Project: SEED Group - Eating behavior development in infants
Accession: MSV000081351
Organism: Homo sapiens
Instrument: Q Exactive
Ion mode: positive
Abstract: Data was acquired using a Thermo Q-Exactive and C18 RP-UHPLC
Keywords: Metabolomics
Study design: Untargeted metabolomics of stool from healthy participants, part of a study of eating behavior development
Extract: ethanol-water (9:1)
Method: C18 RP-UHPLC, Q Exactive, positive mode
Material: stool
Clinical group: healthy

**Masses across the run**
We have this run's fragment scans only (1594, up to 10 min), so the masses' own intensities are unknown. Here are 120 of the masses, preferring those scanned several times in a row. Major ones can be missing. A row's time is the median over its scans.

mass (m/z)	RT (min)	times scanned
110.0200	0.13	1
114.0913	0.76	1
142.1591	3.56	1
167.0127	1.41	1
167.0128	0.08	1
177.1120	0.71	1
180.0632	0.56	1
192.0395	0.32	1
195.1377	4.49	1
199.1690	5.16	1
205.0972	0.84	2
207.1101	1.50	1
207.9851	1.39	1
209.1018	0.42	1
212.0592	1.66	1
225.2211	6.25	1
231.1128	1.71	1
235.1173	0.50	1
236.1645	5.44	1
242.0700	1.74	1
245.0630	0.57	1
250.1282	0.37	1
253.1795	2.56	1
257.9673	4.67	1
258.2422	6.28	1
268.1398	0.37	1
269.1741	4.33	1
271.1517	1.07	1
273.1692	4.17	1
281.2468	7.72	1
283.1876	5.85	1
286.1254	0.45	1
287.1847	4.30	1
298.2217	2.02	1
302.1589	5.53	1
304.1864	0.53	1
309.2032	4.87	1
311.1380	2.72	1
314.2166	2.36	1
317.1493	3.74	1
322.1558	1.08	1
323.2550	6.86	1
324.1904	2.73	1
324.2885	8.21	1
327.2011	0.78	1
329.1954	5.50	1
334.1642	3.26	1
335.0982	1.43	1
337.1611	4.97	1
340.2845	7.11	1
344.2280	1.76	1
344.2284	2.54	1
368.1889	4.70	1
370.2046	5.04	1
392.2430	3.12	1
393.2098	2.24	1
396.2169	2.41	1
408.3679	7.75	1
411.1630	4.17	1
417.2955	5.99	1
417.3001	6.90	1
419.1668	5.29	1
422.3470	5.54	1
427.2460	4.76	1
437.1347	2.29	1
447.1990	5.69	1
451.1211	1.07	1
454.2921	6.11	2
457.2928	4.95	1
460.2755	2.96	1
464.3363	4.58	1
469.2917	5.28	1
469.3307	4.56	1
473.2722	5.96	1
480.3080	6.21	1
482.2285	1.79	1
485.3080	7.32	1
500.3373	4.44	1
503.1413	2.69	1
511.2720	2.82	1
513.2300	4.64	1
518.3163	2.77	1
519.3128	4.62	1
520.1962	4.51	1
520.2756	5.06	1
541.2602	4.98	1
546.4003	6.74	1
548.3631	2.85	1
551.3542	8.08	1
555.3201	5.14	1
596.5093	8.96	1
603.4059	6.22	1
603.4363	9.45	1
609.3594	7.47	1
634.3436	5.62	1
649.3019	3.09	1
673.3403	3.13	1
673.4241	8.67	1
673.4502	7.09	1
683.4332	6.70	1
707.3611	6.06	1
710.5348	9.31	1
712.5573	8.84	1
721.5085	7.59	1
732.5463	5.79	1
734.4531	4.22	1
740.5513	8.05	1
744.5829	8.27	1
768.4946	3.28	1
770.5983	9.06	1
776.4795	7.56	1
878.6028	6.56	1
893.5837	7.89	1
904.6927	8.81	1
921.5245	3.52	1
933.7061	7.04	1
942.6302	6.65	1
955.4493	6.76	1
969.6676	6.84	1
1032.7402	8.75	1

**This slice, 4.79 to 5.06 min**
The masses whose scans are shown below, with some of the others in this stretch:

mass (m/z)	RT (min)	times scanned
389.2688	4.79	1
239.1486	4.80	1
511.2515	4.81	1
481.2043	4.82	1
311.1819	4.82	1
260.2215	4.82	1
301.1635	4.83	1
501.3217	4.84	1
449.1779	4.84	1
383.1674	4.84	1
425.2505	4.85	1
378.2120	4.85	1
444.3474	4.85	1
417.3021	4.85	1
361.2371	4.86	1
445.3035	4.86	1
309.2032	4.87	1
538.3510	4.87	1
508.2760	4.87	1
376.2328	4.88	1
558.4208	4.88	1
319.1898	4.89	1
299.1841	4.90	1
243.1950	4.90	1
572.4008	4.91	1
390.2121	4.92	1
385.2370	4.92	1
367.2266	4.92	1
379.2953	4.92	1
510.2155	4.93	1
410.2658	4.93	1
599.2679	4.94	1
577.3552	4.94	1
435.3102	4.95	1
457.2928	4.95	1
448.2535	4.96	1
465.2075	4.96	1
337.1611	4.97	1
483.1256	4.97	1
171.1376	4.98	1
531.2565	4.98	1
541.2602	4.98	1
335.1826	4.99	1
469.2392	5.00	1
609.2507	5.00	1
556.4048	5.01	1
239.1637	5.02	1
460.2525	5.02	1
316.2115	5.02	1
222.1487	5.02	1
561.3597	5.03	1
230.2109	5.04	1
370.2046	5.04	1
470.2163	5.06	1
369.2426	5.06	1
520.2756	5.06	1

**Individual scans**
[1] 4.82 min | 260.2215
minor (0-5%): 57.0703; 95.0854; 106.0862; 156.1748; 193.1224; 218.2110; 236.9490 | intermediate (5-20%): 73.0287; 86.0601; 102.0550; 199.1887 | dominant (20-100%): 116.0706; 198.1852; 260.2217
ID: Ion formula C14H30NO3+; adduct and structure open. (p = 0.96).
Peaks: 260.2217: C14H30NO3+ precursor; 198.1852: C12H24NO+ loss of C2H6O2; 116.0706: C5H10NO2+ loss of C9H20O; 102.0550: C4H8NO2+ loss of C10H22O; 86.0601: C4H8NO+ loss of C10H22O2; 73.0287: C3H5O2+ loss of C11H25NO; 57.0703: C4H9+

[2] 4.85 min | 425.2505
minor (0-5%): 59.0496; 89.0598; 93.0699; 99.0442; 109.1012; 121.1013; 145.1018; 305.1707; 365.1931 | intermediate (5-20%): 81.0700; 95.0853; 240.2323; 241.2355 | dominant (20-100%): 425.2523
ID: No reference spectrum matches. No formula scored well. Fragments with one fitting formula: 145.1018 C11H13+, 121.1013 C9H13+, 109.1012 C8H13+, 99.0442 C5H7O2+, 95.0853 C7H11+, 93.0699 C7H9+, 89.0598 C4H9O2+, 81.0700 C6H9+, 59.0496 C3H7O+. Possible markers: 89.0598 (polyethylene glycol unit).

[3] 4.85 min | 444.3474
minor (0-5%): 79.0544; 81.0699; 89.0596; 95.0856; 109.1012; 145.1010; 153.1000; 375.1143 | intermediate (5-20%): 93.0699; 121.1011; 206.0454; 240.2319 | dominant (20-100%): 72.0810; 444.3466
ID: Ion formula C28H46NO3+; adduct and structure open. (p = 0.97).
Peaks: 444.3466: C28H46NO3+ precursor; 240.2319: C15H30NO+; 145.1010: C11H13+; 121.1011: C9H13+; 109.1012: C8H13+; 95.0856: C7H11+; 93.0699: C7H9+; 81.0699: C6H9+; 79.0544: C6H7+; 72.0810: C4H10N+

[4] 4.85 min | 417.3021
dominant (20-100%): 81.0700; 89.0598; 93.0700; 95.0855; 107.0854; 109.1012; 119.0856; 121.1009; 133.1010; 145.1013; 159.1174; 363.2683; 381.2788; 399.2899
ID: Ion formula C26H41O4+; adduct and structure open. (p = 1.00).
Peaks: 399.2899: C26H39O3+ loss of H2O; 381.2788: C26H37O2+ loss of 2 H2O; 363.2683: C26H35O+ loss of 3 H2O; 159.1174: C12H15+; 145.1013: C11H13+; 121.1009: C9H13+; 119.0856: C9H11+; 109.1012: C8H13+; 107.0854: C8H11+; 95.0855: C7H11+; 93.0700: C7H9+; 81.0700: C6H9+

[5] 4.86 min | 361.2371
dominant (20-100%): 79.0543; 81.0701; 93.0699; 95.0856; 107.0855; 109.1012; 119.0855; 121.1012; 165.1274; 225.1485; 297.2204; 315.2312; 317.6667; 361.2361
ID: Ion formula C22H33O4+; adduct and structure open. (p = 0.99).
Peaks: 361.2361: C22H33O4+ precursor; 315.2312: C21H31O2+ loss of CH2O2; 297.2204: C21H29O+ loss of CH2O2 + H2O; 225.1485: C13H21O3+ loss of C9H12O; 165.1274: C11H17O+ loss of C11H16O3; 121.1012: C9H13+; 119.0855: C9H11+; 109.1012: C8H13+; 107.0855: C8H11+; 95.0856: C7H11+; 93.0699: C7H9+; 81.0701: C6H9+; 79.0543: C6H7+

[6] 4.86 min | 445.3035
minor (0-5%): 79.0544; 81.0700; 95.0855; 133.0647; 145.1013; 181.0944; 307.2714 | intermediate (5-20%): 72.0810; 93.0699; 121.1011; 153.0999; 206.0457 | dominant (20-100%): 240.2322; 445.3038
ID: Tentative composition C24H42N2NaO4+. (p = 0.63).
Peaks: 445.3038: C24H42N2NaO4+ precursor; 307.2714: C17H36N2NaO+ loss of C7H6O3; 240.2322: C15H30NO+; 181.0944: C7H14N2NaO2+; 153.0999: C6H14N2NaO+; 145.1013: C11H13+; 133.0647: C9H9O+; 121.1011: C9H13+; 95.0855: C7H11+; 93.0699: C7H9+; 81.0700: C6H9+; 79.0544: C6H7+; 72.0810: C4H10N+

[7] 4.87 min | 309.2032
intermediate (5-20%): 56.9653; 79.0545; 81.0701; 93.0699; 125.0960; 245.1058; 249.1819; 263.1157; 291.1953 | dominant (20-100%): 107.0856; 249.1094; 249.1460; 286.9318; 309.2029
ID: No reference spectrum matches. No formula scored well. Losses from the precursor: C2H4O2 to 249.1819. Fragments with one fitting formula: 107.0856 C8H11+, 93.0699 C7H9+, 81.0701 C6H9+, 79.0545 C6H7+.

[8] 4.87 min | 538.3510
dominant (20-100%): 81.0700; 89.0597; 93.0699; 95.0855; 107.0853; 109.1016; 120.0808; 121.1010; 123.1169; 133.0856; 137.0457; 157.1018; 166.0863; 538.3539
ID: Ion C33H48NO5+, likely [M+H]+ of C33H47NO5; structure open. (p = 0.75). Class: Steroids and steroid derivatives. This scan alone may not settle the call.
Chance of each structure: 7-oxophenylalaninolithocholic acid, CC(CCC(=O)NC(Cc1ccccc1)C(=O)O)C1CCC2C3C(=O)CC4CC(O)CCC4(C)C3CCC12C as [M+H]+: 0.11; Phe-CA, CC(CCC(=O)NC(Cc1ccccc1)C(=O)O)C1CCC2C3C(O)CC4CC(O)CCC4(C)C3CC(O)C12C as [M+H-H2O]+: 0.03; not listed: 0.86
Peaks: 538.3539: C33H48NO5+ precursor; 166.0863: C9H12NO2+; 157.1018: C12H13+; 123.1169: C9H15+; 121.1010: C9H13+; 120.0808: C8H10N+; 109.1016: C8H13+; 107.0853: C8H11+; 95.0855: C7H11+; 93.0699: C7H9+; 81.0700: C6H9+

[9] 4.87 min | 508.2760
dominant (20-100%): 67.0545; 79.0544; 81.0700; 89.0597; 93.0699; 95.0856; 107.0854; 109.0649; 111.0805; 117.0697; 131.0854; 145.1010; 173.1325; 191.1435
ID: Ion C23H42NO11+, likely [M+NH4]+ of C23H38O11; structure open. (p = 0.95). Class: Carboxylic acids and derivatives.
Peaks: 191.1435: C13H19O+; 173.1325: C13H17+; 145.1010: C11H13+; 131.0854: C10H11+; 117.0697: C9H9+; 111.0805: C7H11O+; 109.0649: C7H9O+; 107.0854: C8H11+; 95.0856: C7H11+; 93.0699: C7H9+; 89.0597: C4H9O2+; 81.0700: C6H9+; 79.0544: C6H7+; 67.0545: C5H7+

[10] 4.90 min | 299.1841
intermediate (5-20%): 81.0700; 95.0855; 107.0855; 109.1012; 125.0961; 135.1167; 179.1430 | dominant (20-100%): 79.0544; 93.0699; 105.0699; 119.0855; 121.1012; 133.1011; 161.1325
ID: Ion C16H27O5+, likely [M+H]+ of C16H26O5; structure open. (p = 0.75).
Peaks: 179.1430: C12H19O+ loss of C4H8O4; 161.1325: C12H17+ loss of C4H10O5; 135.1167: C10H15+ loss of C6H12O5; 125.0961: C8H13O+ loss of C8H14O4; 121.1012: C9H13+ loss of C7H14O5; 119.0855: C9H11+ loss of C7H16O5; 109.1012: C8H13+ loss of C8H14O5; 107.0855: C8H11+ loss of C8H16O5; 105.0699: C8H9+ loss of C8H18O5; 95.0855: C7H11+; 93.0699: C7H9+; 81.0700: C6H9+; 79.0544: C6H7+

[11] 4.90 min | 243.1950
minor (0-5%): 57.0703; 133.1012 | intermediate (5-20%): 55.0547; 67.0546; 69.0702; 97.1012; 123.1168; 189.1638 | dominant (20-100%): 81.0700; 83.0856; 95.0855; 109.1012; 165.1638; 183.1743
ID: Ion formula C14H27O3+; adduct and structure open. (p = 1.00).
Chance of each structure for C14H26O3 [M+H]+: [(Z)-12-hydroxydodec-9-enyl] acetate, CC(=O)OCCCCCCCCC=CCCO: 0.15; not listed: 0.85
Peaks: 189.1638: C14H21+ loss of 3 H2O; 183.1743: C12H23O+ loss of C2H4O2; 165.1638: C12H21+ loss of C2H6O3; 123.1168: C9H15+ loss of C5H12O3; 109.1012: C8H13+ loss of C6H14O3; 97.1012: C7H13+ loss of C7H14O3; 95.0855: C7H11+ loss of C7H16O3; 83.0856: C6H11+ loss of C8H16O3; 81.0700: C6H9+ loss of C8H18O3; 69.0702: C5H9+ loss of C9H18O3; 67.0546: C5H7+ loss of C9H20O3; 57.0703: C4H9+ loss of C10H18O3; 55.0547: C4H7+ loss of C10H20O3

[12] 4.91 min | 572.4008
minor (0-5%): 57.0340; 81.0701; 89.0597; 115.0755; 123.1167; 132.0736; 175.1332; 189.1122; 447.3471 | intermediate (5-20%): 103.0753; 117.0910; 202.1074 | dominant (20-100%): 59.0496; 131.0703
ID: Ion C27H58NO11+, likely [M+NH4]+ of C27H54O11; structure open. (p = 0.97).
Chance of each structure for C27H54O11 [M+NH4]+: CC(O)COC(C)COC(C)COC(C)COC(C)COC(C)COC(C)COC(C)COC(C)C(=O)O (in silico): 0.10; CC(O)COC(C)COC(C)COC(C)C(=O)OC(C)COC(C)COC(C)COC(C)COC(C)CO: 0.08; CC(O)COC(C)COC(C)COC(C)COC(C)COC(C)COC(C)COC(C)COCCC(=O)O: 0.07; not listed: 0.75
Peaks: 202.1074: C9H16NO4+; 131.0703: C6H11O3+; 117.0910: C6H13O2+; 103.0753: C5H11O2+; 59.0496: C3H7O+

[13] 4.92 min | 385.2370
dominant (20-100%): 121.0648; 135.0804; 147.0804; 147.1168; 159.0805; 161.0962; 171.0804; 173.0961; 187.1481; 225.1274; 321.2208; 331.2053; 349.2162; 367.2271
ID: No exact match. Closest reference: prednisolone, CC12C=CC(=O)C=C1CCC1C2C(O)CC2(C)C1CCC2(O)C(=O)CO ([M+H-H2O]+ 343.1904), shifted by +42.0470 (+C3H6). 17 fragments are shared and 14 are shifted. That gives C24H33O4+. The link is tentative.
Peaks: 367.2271: C24H31O3+ loss of H2O; 349.2162: C24H29O2+ loss of 2 H2O; 331.2053: C24H27O+ loss of 3 H2O; 321.2208: C23H29O+ loss of CH2O2 + H2O; 225.1274: C16H17O+ loss of C8H16O3; 187.1481: C14H19+ loss of C10H14O4; 173.0961: C12H13O+; 171.0804: C12H11O+; 161.0962: C11H13O+; 159.0805: C11H11O+; 147.1168: C11H15+; 147.0804: C10H11O+; 135.0804: C9H11O+; 121.0648: C8H9O+

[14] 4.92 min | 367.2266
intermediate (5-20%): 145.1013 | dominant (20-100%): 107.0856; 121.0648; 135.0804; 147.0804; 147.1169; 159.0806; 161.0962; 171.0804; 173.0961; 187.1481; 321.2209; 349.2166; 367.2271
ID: Ion formula C24H31O3+; adduct and structure open. (p = 1.00). Class: Steroids and steroid derivatives.
Peaks: 367.2271: C24H31O3+ precursor; 349.2166: C24H29O2+ loss of H2O; 321.2209: C23H29O+ loss of CH2O2; 187.1481: C14H19+ loss of C10H12O3; 173.0961: C12H13O+ loss of C12H18O2; 171.0804: C12H11O+ loss of C12H20O2; 161.0962: C11H13O+; 159.0806: C11H11O+; 147.1169: C11H15+; 147.0804: C10H11O+; 145.1013: C11H13+; 135.0804: C9H11O+; 121.0648: C8H9O+; 107.0856: C8H11+

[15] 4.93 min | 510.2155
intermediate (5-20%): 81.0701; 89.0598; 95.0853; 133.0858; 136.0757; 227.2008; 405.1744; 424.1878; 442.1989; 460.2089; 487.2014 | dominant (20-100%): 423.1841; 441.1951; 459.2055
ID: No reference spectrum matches. Candidate ion formulas, none certain: C25H36NO8S+, score 0.51. If C25H36NO8S+: peaks explained: 441.1951 C22H33O7S+, 423.1841 C22H31O6S+, 405.1744 C22H29O5S+, 227.2008 C14H27O2+, 136.0757 C8H10NO+, 95.0853 C7H11+, 89.0598 C4H9O2+, 81.0701 C6H9+.

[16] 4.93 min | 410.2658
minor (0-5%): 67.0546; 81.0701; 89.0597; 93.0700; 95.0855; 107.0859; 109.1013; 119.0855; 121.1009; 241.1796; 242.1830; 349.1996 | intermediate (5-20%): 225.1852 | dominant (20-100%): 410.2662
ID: Tentative composition C24H37NNaO3+. This ion alone may not settle the call. (p = 0.86).
Peaks: 410.2662: C24H37NNaO3+ precursor; 241.1796: C14H25O3+ loss of C10H12NNa; 225.1852: C14H25O2+ loss of C10H12NNaO; 121.1009: C9H13+; 119.0855: C9H11+; 109.1013: C8H13+; 107.0859: C8H11+; 95.0855: C7H11+; 93.0700: C7H9+; 81.0701: C6H9+; 67.0546: C5H7+

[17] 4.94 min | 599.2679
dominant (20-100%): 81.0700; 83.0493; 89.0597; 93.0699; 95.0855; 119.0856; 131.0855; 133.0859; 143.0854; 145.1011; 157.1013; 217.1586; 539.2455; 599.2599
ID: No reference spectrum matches. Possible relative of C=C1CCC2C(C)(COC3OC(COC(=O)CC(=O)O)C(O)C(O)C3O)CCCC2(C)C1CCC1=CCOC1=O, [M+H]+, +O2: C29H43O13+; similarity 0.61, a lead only. No formula scored well. Losses from the precursor: C2H4O2 to 539.2455. Fragments with one fitting formula: 157.1013 C12H13+, 145.1011 C11H13+, 143.0854 C11H11+, 131.0855 C10H11+, 119.0856 C9H11+, 95.0855 C7H11+, 93.0699 C7H9+, 89.0597 C4H9O2+, 83.0493 C5H7O+, 81.0700 C6H9+. Possible markers: 89.0597 (polyethylene glycol unit).

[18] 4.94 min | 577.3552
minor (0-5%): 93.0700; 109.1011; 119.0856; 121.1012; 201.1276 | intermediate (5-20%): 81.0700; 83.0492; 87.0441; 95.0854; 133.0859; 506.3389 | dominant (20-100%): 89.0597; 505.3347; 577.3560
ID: Elutes with scan 12, and together they fit one molecule, C27H54O11, as [M+NH4]+ there and [M+Na]+ here. That would make the ion C27H54NaO11+.
Chance of each structure for C27H54O11 [M+Na]+: CCCCCCCCOCCOCCOCCOCCOCCOCCOCCOCCOCCC(=O)O: 0.43; not listed: 0.57
Peaks: 577.3560: C27H54NaO11+ precursor; 201.1276: C14H17O+; 121.1012: C9H13+; 119.0856: C9H11+; 109.1011: C8H13+; 95.0854: C7H11+; 93.0700: C7H9+; 89.0597: C4H9O2+; 87.0441: C4H7O2+; 83.0492: C5H7O+; 81.0700: C6H9+

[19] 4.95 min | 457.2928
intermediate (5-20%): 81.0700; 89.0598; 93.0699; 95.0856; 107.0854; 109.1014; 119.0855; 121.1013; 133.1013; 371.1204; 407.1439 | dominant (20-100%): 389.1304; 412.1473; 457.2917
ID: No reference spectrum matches. No formula scored well. Fragments with one fitting formula: 121.1013 C9H13+, 119.0855 C9H11+, 109.1014 C8H13+, 107.0854 C8H11+, 95.0856 C7H11+, 93.0699 C7H9+, 89.0598 C4H9O2+, 81.0700 C6H9+. Possible markers: 89.0598 (polyethylene glycol unit).

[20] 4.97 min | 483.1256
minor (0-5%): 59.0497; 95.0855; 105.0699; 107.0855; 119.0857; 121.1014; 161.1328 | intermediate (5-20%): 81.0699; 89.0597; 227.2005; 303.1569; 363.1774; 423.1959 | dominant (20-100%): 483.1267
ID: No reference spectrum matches. No formula scored well. Fragments with one fitting formula: 161.1328 C12H17+, 121.1014 C9H13+, 119.0857 C9H11+, 107.0855 C8H11+, 105.0699 C8H9+, 95.0855 C7H11+, 89.0597 C4H9O2+, 81.0699 C6H9+, 59.0497 C3H7O+. Possible markers: 89.0597 (polyethylene glycol unit).

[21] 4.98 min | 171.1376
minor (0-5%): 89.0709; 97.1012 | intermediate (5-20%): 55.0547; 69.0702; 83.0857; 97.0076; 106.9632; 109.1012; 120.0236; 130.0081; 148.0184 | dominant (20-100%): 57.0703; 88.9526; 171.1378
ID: Ion formula C10H19O2+; adduct and structure open.

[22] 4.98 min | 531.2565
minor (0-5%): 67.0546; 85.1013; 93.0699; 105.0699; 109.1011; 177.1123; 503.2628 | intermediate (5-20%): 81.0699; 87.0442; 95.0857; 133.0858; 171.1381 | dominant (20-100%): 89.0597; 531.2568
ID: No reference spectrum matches. No formula scored well. Losses from the precursor: CO to 503.2628. Fragments with one fitting formula: 171.1381 C10H19O2+, 109.1011 C8H13+, 105.0699 C8H9+, 95.0857 C7H11+, 93.0699 C7H9+, 89.0597 C4H9O2+, 87.0442 C4H7O2+, 85.1013 C6H13+, 81.0699 C6H9+, 67.0546 C5H7+. Possible markers: 89.0597 (polyethylene glycol unit).

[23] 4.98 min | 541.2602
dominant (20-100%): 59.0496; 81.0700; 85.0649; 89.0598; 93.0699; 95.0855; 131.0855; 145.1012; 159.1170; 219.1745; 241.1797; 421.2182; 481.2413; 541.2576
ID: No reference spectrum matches. Candidate ion formulas, none certain: C22H41N2O13+, score 0.37. Losses from the precursor: C2H4O2 to 481.2413. Fragments with one fitting formula: 159.1170 C12H15+, 145.1012 C11H13+, 131.0855 C10H11+, 95.0855 C7H11+, 93.0699 C7H9+, 89.0598 C4H9O2+, 85.0649 C5H9O+, 81.0700 C6H9+, 59.0496 C3H7O+. Possible markers: 89.0598 (polyethylene glycol unit).

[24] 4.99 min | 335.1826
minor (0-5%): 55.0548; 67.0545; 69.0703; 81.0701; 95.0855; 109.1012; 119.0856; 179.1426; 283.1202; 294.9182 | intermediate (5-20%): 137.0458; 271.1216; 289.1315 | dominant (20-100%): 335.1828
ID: Ion formula C17H28NaO5+; adduct and structure open. This ion alone may not settle the call.

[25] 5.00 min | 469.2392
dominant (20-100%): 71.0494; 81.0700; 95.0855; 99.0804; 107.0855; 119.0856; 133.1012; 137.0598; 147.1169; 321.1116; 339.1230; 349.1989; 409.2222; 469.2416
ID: Tentative composition C22H38NaO9+. This ion alone may not settle the call. (p = 0.51).
Peaks: 469.2416: C22H38NaO9+ precursor; 409.2222: C22H33O7+; 349.1989: C18H30NaO5+ loss of C4H8O4; 147.1169: C11H15+; 137.0598: C8H9O2+; 119.0856: C9H11+; 107.0855: C8H11+; 99.0804: C6H11O+; 95.0855: C7H11+; 81.0700: C6H9+; 71.0494: C4H7O+

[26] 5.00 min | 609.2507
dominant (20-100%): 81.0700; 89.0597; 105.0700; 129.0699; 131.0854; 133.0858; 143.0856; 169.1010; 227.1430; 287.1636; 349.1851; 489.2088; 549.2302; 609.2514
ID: Ion C28H42NaO13+, likely [M+Na]+ of C28H42O13; structure open. (p = 0.79).
Peaks: 609.2514: C28H42NaO13+ precursor; 549.2302: C26H38NaO11+ loss of C2H4O2; 489.2088: C24H34NaO9+ loss of C4H8O4; 287.1636: C18H23O3+; 227.1430: C16H19O+; 169.1010: C13H13+; 143.0856: C11H11+; 131.0854: C10H11+; 129.0699: C10H9+; 105.0700: C8H9+; 89.0597: C4H9O2+; 81.0700: C6H9+

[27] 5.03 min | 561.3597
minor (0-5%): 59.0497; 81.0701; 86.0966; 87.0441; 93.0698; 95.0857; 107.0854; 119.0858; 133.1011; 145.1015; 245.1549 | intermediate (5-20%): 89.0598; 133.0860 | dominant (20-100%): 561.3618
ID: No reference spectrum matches. No formula scored well. Fragments with one fitting formula: 145.1015 C11H13+, 119.0858 C9H11+, 107.0854 C8H11+, 95.0857 C7H11+, 93.0698 C7H9+, 89.0598 C4H9O2+, 87.0441 C4H7O2+, 86.0966 C5H12N+, 81.0701 C6H9+, 59.0497 C3H7O+. Possible markers: 89.0598 (polyethylene glycol unit).

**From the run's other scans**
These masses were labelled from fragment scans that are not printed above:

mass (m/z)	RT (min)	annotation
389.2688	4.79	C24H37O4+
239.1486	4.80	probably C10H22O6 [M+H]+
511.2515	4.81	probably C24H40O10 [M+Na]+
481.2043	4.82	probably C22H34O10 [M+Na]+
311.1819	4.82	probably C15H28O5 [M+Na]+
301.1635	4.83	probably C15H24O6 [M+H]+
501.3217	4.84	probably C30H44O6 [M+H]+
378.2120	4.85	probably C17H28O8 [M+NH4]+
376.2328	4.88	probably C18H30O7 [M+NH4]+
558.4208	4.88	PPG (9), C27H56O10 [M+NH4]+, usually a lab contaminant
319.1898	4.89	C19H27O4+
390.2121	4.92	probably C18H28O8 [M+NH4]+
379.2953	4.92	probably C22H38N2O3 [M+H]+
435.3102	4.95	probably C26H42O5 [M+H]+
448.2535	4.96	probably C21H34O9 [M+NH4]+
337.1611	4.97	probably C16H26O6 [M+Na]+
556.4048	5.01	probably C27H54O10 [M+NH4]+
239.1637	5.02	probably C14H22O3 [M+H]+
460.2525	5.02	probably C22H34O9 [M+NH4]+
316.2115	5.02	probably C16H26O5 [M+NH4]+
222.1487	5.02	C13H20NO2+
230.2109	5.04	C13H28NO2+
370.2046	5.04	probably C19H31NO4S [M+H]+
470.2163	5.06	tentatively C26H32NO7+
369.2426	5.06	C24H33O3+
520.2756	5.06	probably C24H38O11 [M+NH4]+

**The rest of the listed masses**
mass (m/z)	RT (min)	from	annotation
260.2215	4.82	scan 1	C14H30NO3+
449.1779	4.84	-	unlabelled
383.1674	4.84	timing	probably [M+Na]+ of the molecule that gives 378.2120 (C17H28O8)
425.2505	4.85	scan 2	unlabelled
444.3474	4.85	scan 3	C28H46NO3+
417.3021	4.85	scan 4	C26H41O4+
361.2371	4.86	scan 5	C22H33O4+
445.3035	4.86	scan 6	tentatively C24H42N2NaO4+
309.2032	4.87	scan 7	unlabelled
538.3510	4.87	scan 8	probably C33H47NO5 [M+H]+
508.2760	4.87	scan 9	probably C23H38O11 [M+NH4]+
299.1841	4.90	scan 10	probably C16H26O5 [M+H]+
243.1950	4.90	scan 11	C14H27O3+
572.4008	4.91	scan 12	probably C27H54O11 [M+NH4]+
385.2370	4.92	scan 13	C24H33O4+
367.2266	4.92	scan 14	C24H31O3+
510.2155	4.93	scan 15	unlabelled
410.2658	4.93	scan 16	tentatively C24H37NNaO3+
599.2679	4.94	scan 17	unlabelled
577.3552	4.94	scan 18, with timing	probably [M+Na]+ of the molecule that gives 572.4008 (C27H54O11)
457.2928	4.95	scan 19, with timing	probably [M+Na]+ of the molecule that gives 435.3102 (C26H42O5)
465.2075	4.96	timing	probably [M+Na]+ of the molecule that gives 460.2525 (C22H34O9)
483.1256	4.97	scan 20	unlabelled
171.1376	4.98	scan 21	probably C10H19O2+
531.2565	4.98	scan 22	unlabelled
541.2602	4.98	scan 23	unlabelled
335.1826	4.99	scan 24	probably C17H28NaO5+
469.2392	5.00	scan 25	tentatively C22H38NaO9+
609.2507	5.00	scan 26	probably C28H42O13 [M+Na]+
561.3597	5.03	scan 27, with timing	probably [M+Na]+ of the molecule that gives 556.4048 (C27H54O10)

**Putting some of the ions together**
- At 4.85 min, 2 masses probably come from one molecule, C17H28O8: 378.2120 [M+NH4]+ and 383.1674 [M+Na]+.
- At 4.91 min, 2 masses probably come from one molecule, C27H54O11: 572.4008 [M+NH4]+ and 577.3552 [M+Na]+.
- At 4.95 min, 2 masses probably come from one molecule, C26H42O5: 435.3102 [M+H]+ and 457.2928 [M+Na]+.
- At 5.01 min, 2 masses probably come from one molecule, C27H54O10: 556.4048 [M+NH4]+ and 561.3597 [M+Na]+.
- At 5.02 min, 2 masses probably come from one molecule, C22H34O9: 460.2525 [M+NH4]+ and 465.2075 [M+Na]+.